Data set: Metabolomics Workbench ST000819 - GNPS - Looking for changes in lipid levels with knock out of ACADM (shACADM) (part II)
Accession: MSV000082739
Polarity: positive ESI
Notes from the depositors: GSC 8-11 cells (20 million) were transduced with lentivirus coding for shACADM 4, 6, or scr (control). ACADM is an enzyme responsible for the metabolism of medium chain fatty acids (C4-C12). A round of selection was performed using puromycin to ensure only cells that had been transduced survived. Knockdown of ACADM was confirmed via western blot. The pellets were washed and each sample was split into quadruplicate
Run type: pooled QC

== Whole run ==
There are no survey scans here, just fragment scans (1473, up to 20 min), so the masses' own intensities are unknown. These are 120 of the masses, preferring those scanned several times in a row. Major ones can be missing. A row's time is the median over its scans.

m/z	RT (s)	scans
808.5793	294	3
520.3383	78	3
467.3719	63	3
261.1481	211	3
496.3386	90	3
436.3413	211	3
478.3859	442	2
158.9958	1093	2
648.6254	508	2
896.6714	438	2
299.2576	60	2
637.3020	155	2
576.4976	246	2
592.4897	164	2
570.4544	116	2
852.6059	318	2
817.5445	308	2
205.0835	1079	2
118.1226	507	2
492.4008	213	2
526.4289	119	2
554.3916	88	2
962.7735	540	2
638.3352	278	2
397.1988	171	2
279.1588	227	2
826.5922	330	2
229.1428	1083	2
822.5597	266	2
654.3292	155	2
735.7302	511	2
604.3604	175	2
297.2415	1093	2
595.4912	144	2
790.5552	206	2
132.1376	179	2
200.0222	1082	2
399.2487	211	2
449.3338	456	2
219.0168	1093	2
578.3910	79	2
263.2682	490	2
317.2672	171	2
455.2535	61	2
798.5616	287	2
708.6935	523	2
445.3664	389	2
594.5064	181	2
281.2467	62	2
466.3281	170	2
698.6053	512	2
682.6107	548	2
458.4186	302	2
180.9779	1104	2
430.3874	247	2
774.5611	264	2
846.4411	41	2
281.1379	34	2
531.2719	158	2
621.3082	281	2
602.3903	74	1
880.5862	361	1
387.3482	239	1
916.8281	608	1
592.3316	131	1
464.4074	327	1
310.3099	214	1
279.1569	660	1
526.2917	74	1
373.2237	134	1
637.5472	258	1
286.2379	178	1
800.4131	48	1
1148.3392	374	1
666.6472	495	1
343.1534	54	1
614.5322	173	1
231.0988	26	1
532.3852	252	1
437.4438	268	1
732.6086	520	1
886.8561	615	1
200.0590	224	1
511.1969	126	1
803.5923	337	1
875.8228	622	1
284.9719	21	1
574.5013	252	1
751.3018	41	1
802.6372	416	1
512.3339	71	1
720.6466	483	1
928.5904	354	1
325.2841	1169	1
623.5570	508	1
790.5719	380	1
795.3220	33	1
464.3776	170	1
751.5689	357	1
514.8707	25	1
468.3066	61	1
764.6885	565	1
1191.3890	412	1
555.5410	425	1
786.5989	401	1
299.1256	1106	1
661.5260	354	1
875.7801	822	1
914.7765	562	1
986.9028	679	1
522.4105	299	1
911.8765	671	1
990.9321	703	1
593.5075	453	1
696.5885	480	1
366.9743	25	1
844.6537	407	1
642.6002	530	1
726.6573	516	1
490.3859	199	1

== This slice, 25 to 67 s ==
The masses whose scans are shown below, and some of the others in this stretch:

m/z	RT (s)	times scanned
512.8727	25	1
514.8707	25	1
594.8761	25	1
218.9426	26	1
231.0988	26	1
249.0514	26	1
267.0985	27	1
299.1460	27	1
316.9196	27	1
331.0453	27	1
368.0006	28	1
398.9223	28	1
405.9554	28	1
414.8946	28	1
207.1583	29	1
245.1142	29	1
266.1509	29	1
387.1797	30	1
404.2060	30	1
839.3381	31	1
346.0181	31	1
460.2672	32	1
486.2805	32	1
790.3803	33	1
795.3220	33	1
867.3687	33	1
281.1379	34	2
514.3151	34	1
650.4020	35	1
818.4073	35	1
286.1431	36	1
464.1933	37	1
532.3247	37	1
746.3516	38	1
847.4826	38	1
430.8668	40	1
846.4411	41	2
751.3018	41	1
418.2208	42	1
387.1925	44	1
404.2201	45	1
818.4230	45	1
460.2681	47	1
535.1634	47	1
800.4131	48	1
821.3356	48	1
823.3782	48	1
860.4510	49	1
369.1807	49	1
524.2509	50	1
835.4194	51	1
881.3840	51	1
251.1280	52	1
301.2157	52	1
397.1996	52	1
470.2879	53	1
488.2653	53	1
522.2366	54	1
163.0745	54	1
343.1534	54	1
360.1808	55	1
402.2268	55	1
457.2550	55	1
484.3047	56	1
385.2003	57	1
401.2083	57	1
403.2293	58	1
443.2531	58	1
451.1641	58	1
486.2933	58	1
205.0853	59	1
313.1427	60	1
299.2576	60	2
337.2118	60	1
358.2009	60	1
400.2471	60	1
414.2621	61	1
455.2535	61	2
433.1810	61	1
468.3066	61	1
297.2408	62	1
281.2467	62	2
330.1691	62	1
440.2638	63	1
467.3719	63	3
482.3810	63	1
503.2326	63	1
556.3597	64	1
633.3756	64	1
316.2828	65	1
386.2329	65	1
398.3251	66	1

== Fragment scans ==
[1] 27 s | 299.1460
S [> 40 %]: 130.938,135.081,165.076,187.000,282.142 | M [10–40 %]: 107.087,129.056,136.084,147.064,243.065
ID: Tentative composition C15H23O6+. Another ion of the same compound would help confirm this.

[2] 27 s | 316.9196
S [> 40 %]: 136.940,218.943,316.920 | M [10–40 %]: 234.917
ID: Reads as salt cluster ion (C4H9O8PNaK2+). Estimated probability 0.97.

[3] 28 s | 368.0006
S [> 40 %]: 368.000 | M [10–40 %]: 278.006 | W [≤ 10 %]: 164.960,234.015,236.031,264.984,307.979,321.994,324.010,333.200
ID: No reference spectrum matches. Formula candidates: C13H10N3O6S2+ 0.10.

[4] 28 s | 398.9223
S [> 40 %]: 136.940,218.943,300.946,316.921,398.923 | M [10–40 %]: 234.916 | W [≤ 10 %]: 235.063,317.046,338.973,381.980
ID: Likely inorganic or metal-containing ion. Estimated probability 0.80.

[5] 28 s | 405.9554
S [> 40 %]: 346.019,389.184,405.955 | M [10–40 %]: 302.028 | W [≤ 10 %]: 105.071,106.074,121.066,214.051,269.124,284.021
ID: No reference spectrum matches. Formula: undetermined. By mass alone: 121.066 C8H9O+, 105.071 C8H9+.

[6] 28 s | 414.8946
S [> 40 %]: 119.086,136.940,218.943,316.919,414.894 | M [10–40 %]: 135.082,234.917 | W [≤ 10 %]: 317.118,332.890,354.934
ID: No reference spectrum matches. Formula: undetermined. Losses from the precursor: H3PO4 to 316.919. By mass alone: 135.082 C9H11O+, 119.086 C9H11+.

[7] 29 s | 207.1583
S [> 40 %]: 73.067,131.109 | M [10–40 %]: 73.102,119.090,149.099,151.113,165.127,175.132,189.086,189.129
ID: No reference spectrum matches. Formula: undetermined. By mass alone: 73.102 C5H13+.

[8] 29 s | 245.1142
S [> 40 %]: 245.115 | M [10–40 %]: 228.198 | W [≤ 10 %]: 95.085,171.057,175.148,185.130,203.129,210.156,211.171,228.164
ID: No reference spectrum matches. Formula: undetermined. By mass alone: 95.085 C7H11+.

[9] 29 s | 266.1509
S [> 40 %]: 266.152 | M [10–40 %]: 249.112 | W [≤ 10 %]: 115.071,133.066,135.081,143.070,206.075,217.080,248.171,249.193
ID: Tentative composition C13H25KNO2+. Another ion of the same compound would help confirm this.

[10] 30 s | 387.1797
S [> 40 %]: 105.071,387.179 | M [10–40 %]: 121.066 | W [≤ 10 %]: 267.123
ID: Ion C22H27O6+, likely [M+H]+ of C22H26O6; structure open. Estimated probability 0.90.
Candidates for C22H26O6 [M+H]+, with the chance of each: Cc1ccc(C2OC3COC(c4ccc(C)cc4)OC3C(C(O)CO)O2)cc1 (0.51) | Cc1ccc(C2OCC(C3OC(c4ccc(C)cc4)OC3C(O)CO)O2)cc1 (0.05) | Cc1ccc(C2OCC(C(O)C(O)C3COC(c4ccc(C)cc4)O3)O2)cc1 (0.04) | not listed (0.40)
Fragment ions: 387.179 C22H27O6+ precursor | 267.123 C14H19O5+ | 121.066 C8H9O+ | 105.071 C8H9+

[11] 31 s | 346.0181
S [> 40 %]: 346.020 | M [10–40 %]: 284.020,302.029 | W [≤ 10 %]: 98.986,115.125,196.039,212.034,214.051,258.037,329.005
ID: Likely metal adduct ion. Estimated probability 0.65.

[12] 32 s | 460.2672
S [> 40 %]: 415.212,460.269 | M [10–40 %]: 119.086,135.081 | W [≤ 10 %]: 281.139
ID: Tentative composition C26H38NO6+. Estimated probability 0.59.
Fragment ions: 460.269 C26H38NO6+ precursor | 415.212 C24H31O6+ | 281.139 C15H21O5+ | 135.081 C9H11O+ | 119.086 C9H11+

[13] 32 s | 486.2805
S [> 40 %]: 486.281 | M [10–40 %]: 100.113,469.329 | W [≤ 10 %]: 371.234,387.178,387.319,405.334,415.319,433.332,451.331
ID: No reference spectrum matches. Formula: undetermined.

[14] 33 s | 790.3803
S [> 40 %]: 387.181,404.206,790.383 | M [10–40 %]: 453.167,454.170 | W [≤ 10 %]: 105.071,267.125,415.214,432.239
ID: Comes out with scan 10, and the two masses fit one molecule, C22H26O6, as [M+H]+ there and [2M+NH4]+ here. That would make the ion C44H56NO12+.
Fragment ions: 790.383 C44H56NO12+ precursor | 454.170 C21H28NO10+ | 453.167 C29H25O5+ | 432.239 C24H34NO6+ | 404.206 C22H30NO6+ | 387.181 C22H27O6+ | 267.125 C14H19O5+ | 105.071 C8H9+

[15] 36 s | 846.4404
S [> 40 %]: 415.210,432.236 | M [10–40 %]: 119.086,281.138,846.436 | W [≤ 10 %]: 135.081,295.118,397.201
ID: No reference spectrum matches. Formula: undetermined. By mass alone: 135.081 C9H11O+, 119.086 C9H11+.

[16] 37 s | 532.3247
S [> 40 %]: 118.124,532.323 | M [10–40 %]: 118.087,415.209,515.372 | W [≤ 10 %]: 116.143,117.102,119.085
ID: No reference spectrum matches. Formula: undetermined. By mass alone: 119.085 C9H11+, 118.087 C5H12NO2+, 116.143 C7H18N+.

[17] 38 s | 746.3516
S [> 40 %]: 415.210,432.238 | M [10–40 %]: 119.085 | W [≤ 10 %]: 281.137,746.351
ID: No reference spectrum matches. Formula candidates: C42H52NO11+ 0.12. By mass alone: 119.085 C9H11+.

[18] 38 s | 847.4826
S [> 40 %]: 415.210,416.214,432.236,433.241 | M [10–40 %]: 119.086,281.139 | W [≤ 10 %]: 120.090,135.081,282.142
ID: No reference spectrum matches. Formula: undetermined. By mass alone: 135.081 C9H11O+, 119.086 C9H11+.

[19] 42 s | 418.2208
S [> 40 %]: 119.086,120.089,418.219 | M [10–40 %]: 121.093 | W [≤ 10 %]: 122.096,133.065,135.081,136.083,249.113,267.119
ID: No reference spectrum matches. Formula: undetermined. By mass alone: 119.086 C9H11+.

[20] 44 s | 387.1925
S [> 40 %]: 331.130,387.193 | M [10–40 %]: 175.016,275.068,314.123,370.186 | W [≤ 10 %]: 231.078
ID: Tentative composition C21H27N2O5+. This scan alone may not settle the call. Estimated probability 0.58.
Fragment ions: 387.193 C21H27N2O5+ precursor | 331.130 C17H19N2O5+ | 275.068 C13H11N2O5+ | 231.078 C12H11N2O3+

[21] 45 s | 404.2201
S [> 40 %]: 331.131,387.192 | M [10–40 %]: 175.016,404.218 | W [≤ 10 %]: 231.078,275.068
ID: Likely metal adduct ion. Estimated probability 0.57.

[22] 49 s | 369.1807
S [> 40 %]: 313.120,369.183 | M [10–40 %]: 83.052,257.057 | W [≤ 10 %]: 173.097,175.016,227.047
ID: Tentative composition C21H25N2O4+. Estimated probability 0.73.
Fragment ions: 369.183 C21H25N2O4+ precursor | 313.120 C17H17N2O4+ | 257.057 C13H9N2O4+ | 227.047 C12H7N2O3+ | 173.097 C12H13O+

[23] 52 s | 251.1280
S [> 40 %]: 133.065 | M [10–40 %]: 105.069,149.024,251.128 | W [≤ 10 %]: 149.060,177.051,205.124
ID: Tentative composition C14H19O4+. The call may need more than this one scan. Estimated probability 0.52.
Fragment ions: 251.128 C14H19O4+ precursor | 149.060 C9H9O2+ | 149.024 C8H5O3+ | 133.065 C9H9O+

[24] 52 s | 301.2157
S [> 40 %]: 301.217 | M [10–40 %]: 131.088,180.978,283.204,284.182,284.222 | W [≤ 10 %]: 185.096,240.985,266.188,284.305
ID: Tentative composition C20H29O2+.

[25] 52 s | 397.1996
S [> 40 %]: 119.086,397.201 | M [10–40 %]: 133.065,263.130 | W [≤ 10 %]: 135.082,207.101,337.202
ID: Ion formula C24H29O5+; adduct and structure open. Estimated probability 0.94.
Candidates for C24H30O6 [M+H-H2O]+, with the chance of each: Dimethyldibenzylidene sorbitol, Cc1ccc(C2OC3COC(c4ccc(C)c(C)c4)OC3C(C(O)CO)O2)cc1C (0.21) | Cc1ccc(C)c(C2OC3COC(c4cc(C)ccc4C)OC3C(C(O)CO)O2)c1 (0.04) | not listed (0.75)
Fragment ions: 397.201 C24H29O5+ precursor | 207.101 C12H15O3+ | 135.082 C9H11O+ | 133.065 C9H9O+ | 119.086 C9H11+

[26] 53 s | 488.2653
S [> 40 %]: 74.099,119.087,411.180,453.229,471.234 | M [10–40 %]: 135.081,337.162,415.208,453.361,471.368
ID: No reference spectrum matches. Formula: undetermined. Losses from the precursor: H2O + NH3 to 453.229. By mass alone: 135.081 C9H11O+, 119.087 C9H11+.

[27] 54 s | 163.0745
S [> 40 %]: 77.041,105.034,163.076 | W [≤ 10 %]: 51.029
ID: Tentative composition C10H11O2+. The call may need more than this one scan. Estimated probability 0.71.
Candidates for C10H10O2 [M+H]+, with the chance of each: Allyl benzoate, C=CCOC(=O)c1ccccc1 (0.20) | Benzoylacetone, CC(=O)CC(=O)c1ccccc1 (0.04) | cyclopropyl benzoate, O=C(OC1CC1)c1ccccc1 (0.03) | not listed (0.73)
Fragment ions: 163.076 C10H11O2+ precursor | 105.034 C7H5O+

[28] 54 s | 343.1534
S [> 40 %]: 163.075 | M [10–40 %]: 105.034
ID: Tentatively Di(propylene glycol) dibenzoate, CC(COCC(C)OC(=O)c1ccccc1)OC(=O)c1ccccc1 (C20H22O5, [M+H]+). Estimated probability 0.69. Class: Benzene and substituted derivatives.
Candidates for C20H22O5 [M+H]+, with the chance of each: Di(propylene glycol) dibenzoate, CC(COCC(C)OC(=O)c1ccccc1)OC(=O)c1ccccc1 (0.69) | 2-(2-benzoyloxypropoxy)propyl benzoate, CC(COC(=O)c1ccccc1)OCC(C)OC(=O)c1ccccc1 (0.09) | 3-(3-benzoyloxypropoxy)propyl benzoate, O=C(OCCCOCCCOC(=O)c1ccccc1)c1ccccc1 (0.08) | 2-(1-benzoyloxypropan-2-yloxy)propyl benzoate, CC(COC(=O)c1ccccc1)OC(C)COC(=O)c1ccccc1 (0.08) | not listed (0.06)
Fragment ions: 163.075 C10H11O2+ | 105.034 C7H5O+

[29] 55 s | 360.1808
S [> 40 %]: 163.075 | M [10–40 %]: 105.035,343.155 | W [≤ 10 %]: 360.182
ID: Elutes with scan 28, and the two masses fit one molecule, C20H22O5, as [M+H]+ there and [M+NH4]+ here. Tentatively Di(propylene glycol) dibenzoate, CC(COCC(C)OC(=O)c1ccccc1)OC(=O)c1ccccc1 or a related isomer (C20H22O5, [M+NH4]+). Estimated probability 0.58.
Candidates for C20H22O5 [M+NH4]+, with the chance of each: Di(propylene glycol) dibenzoate, CC(COCC(C)OC(=O)c1ccccc1)OC(=O)c1ccccc1 (0.40) | 3-(3-benzoyloxypropoxy)propyl benzoate, O=C(OCCCOCCCOC(=O)c1ccccc1)c1ccccc1 (0.08) | 2-(2-benzoyloxypropoxy)propyl benzoate, CC(COC(=O)c1ccccc1)OCC(C)OC(=O)c1ccccc1 (0.04) | 2-(1-benzoyloxypropan-2-yloxy)propyl benzoate, CC(COC(=O)c1ccccc1)OC(C)COC(=O)c1ccccc1 (0.03) | not listed (0.45)
Fragment ions: 360.182 C20H26NO5+ precursor | 343.155 C20H23O5+ | 163.075 C10H11O2+ | 105.035 C7H5O+

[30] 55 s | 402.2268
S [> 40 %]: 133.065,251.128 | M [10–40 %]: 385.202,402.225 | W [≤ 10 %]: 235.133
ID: Tentative composition C23H32NO5+. Estimated probability 0.67.
Fragment ions: 402.225 C23H32NO5+ precursor | 385.202 C23H29O5+ | 251.128 C14H19O4+ | 235.133 C14H19O3+ | 133.065 C9H9O+

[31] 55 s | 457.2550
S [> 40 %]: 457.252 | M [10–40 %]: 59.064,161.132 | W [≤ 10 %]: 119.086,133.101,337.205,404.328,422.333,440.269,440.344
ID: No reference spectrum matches. Formula: undetermined. By mass alone: 161.132 C12H17+, 133.101 C10H13+, 119.086 C9H11+.

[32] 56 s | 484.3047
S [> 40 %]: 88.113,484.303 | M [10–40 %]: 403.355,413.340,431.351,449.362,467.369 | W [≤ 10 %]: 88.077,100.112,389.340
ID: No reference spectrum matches. Formula: undetermined. By mass alone: 100.112 C6H14N+, 88.113 C5H14N+.

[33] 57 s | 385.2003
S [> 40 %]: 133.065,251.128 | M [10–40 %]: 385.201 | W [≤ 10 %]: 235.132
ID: Ion C23H29O5+, likely [M+H]+ of C23H28O5; structure open. Estimated probability 0.86.
Fragment ions: 385.201 C23H29O5+ precursor | 251.128 C14H19O4+ | 235.132 C14H19O3+ | 133.065 C9H9O+

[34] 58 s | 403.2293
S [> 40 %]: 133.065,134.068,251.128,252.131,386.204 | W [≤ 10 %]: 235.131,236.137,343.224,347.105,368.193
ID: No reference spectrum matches. Formula candidates: C19H32N4NaO4+ 0.11. Losses from the precursor: NH3 to 386.204.

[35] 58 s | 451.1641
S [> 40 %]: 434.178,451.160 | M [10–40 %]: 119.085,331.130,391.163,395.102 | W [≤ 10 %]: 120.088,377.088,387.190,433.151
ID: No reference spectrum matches. Formula: undetermined. Losses from the precursor: C4H8 to 395.102. By mass alone: 119.085 C9H11+.

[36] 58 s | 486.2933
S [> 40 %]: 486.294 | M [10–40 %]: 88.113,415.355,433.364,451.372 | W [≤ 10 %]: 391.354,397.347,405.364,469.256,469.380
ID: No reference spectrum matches. Formula: undetermined. By mass alone: 88.113 C5H14N+.

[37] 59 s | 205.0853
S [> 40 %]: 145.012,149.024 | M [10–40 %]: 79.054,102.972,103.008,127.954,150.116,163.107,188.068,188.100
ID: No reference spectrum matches. Formula: undetermined. Losses from the precursor: C4H8 to 149.024. By mass alone: 79.054 C6H7+.

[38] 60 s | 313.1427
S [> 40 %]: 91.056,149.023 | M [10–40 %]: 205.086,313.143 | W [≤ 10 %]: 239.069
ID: Likely Benzyl butyl phthalate, CCCCOC(=O)c1ccccc1C(=O)OCc1ccccc1 or a close isomer (C19H20O4, [M+H]+). Estimated probability 0.81.
Candidates for C19H20O4 [M+H]+, with the chance of each: Benzyl butyl phthalate, CCCCOC(=O)c1ccccc1C(=O)OCc1ccccc1 (0.45) | not listed (0.55)
Fragment ions: 313.143 C19H21O4+ precursor | 239.069 C15H11O3+ | 205.086 C12H13O3+ | 149.023 C8H5O3+

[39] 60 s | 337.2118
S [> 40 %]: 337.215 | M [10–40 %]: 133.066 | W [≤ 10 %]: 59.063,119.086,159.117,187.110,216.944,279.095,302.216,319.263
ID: Tentative composition C18H34KO3+. Another ion of the same compound would help confirm this.

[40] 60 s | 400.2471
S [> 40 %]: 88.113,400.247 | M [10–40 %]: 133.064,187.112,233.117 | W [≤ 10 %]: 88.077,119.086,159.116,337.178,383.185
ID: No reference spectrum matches. Formula candidates: C24H34NO4+ 0.81. If right, neutral C24H33NO4, [M+H]+. Assuming C24H34NO4+: peaks explained: 337.178 C22H25O3+, 233.117 C14H17O3+, 187.112 C13H15O+, 159.116 C12H15+, 133.064 C9H9O+, 119.086 C9H11+, 88.113 C5H14N+, 88.077 C4H10NO+.

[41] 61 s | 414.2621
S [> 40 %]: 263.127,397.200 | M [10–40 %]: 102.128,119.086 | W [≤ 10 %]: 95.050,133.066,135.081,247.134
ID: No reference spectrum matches. Formula: undetermined. By mass alone: 119.086 C9H11+, 102.128 C6H16N+, 95.050 C6H7O+.

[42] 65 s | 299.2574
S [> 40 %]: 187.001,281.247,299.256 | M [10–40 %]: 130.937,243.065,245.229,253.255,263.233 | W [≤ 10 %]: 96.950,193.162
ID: Ion formula C18H35O3+; adduct and structure open. This scan alone may not settle the call.

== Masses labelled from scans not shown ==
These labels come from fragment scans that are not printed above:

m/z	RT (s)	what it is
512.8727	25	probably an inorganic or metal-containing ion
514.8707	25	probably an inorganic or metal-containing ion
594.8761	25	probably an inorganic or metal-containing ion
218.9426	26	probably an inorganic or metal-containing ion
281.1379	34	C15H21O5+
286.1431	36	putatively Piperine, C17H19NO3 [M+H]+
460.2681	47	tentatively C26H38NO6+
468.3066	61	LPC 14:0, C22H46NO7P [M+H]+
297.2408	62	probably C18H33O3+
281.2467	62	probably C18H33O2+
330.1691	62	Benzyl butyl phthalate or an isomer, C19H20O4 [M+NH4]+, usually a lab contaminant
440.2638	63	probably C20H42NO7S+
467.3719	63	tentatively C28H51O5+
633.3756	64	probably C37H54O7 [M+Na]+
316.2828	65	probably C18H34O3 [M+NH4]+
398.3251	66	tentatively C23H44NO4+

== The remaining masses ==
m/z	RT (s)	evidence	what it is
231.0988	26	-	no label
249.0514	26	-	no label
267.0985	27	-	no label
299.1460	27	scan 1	tentatively C15H23O6+
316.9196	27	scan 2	probably a salt cluster ion
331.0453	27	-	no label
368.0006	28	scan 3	no label
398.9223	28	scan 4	probably an inorganic or metal-containing ion
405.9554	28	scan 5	no label
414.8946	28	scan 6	no label
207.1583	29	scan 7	no label
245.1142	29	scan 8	no label
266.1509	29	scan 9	tentatively C13H25KNO2+
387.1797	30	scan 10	probably C22H26O6 [M+H]+
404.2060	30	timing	probably [M+NH4]+ of the molecule that gives 387.1797 (C22H26O6)
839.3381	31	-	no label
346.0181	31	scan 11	probably a metal adduct ion
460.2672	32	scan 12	tentatively C26H38NO6+
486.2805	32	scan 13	no label
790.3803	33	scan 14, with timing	probably [2M+NH4]+ of the molecule that gives 387.1797 (C22H26O6)
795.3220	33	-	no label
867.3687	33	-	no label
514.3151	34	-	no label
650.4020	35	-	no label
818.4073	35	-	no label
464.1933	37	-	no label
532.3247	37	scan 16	no label
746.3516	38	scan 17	no label
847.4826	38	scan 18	no label
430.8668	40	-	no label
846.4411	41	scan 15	no label
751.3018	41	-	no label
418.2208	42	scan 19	no label
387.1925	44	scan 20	tentatively C21H27N2O5+
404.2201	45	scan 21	probably a metal adduct ion
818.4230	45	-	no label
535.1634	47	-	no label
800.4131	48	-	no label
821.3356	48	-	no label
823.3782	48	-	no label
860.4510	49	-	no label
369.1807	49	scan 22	tentatively C21H25N2O4+
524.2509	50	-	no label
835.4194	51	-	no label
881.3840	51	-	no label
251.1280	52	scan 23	tentatively C14H19O4+
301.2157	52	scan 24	tentatively C20H29O2+
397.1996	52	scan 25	C24H29O5+
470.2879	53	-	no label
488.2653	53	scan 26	no label
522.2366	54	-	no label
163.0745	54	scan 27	tentatively C10H11O2+
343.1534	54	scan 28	tentatively Di(propylene glycol) dibenzoate, C20H22O5 [M+H]+, usually a lab contaminant
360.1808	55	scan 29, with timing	probably [M+NH4]+ of the molecule that gives 343.1534 (tentatively Di(propylene glycol) dibenzoate), usually a lab contaminant
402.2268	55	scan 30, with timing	probably [M+NH4]+ of the molecule that gives 385.2003 (C23H28O5)
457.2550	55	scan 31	no label
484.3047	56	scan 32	no label
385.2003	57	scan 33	probably C23H28O5 [M+H]+
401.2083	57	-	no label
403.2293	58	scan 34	no label
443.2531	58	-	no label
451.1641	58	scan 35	no label
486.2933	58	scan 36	no label
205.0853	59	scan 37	no label
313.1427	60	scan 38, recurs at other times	likely Benzyl butyl phthalate or an isomer, C19H20O4 [M+H]+, usually a lab contaminant (perhaps background, or a peak's tail)
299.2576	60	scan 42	probably C18H35O3+
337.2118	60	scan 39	tentatively C18H34KO3+
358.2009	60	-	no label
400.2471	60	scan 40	no label
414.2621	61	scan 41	no label
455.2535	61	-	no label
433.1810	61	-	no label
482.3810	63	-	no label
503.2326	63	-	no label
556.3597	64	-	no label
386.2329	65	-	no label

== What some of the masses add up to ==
- At 30 s, 3 masses probably come from one molecule, C22H26O6: 387.1797 [M+H]+, 404.2060 [M+NH4]+ and 790.3803 [2M+NH4]+.
- At 54 s, 2 masses probably come from one molecule, tentatively Di(propylene glycol) dibenzoate (C20H22O5), usually a lab contaminant: 343.1534 [M+H]+ and 360.1808 [M+NH4]+.
- At 57 s, 2 masses probably come from one molecule, C23H28O5: 385.2003 [M+H]+ and 402.2268 [M+NH4]+.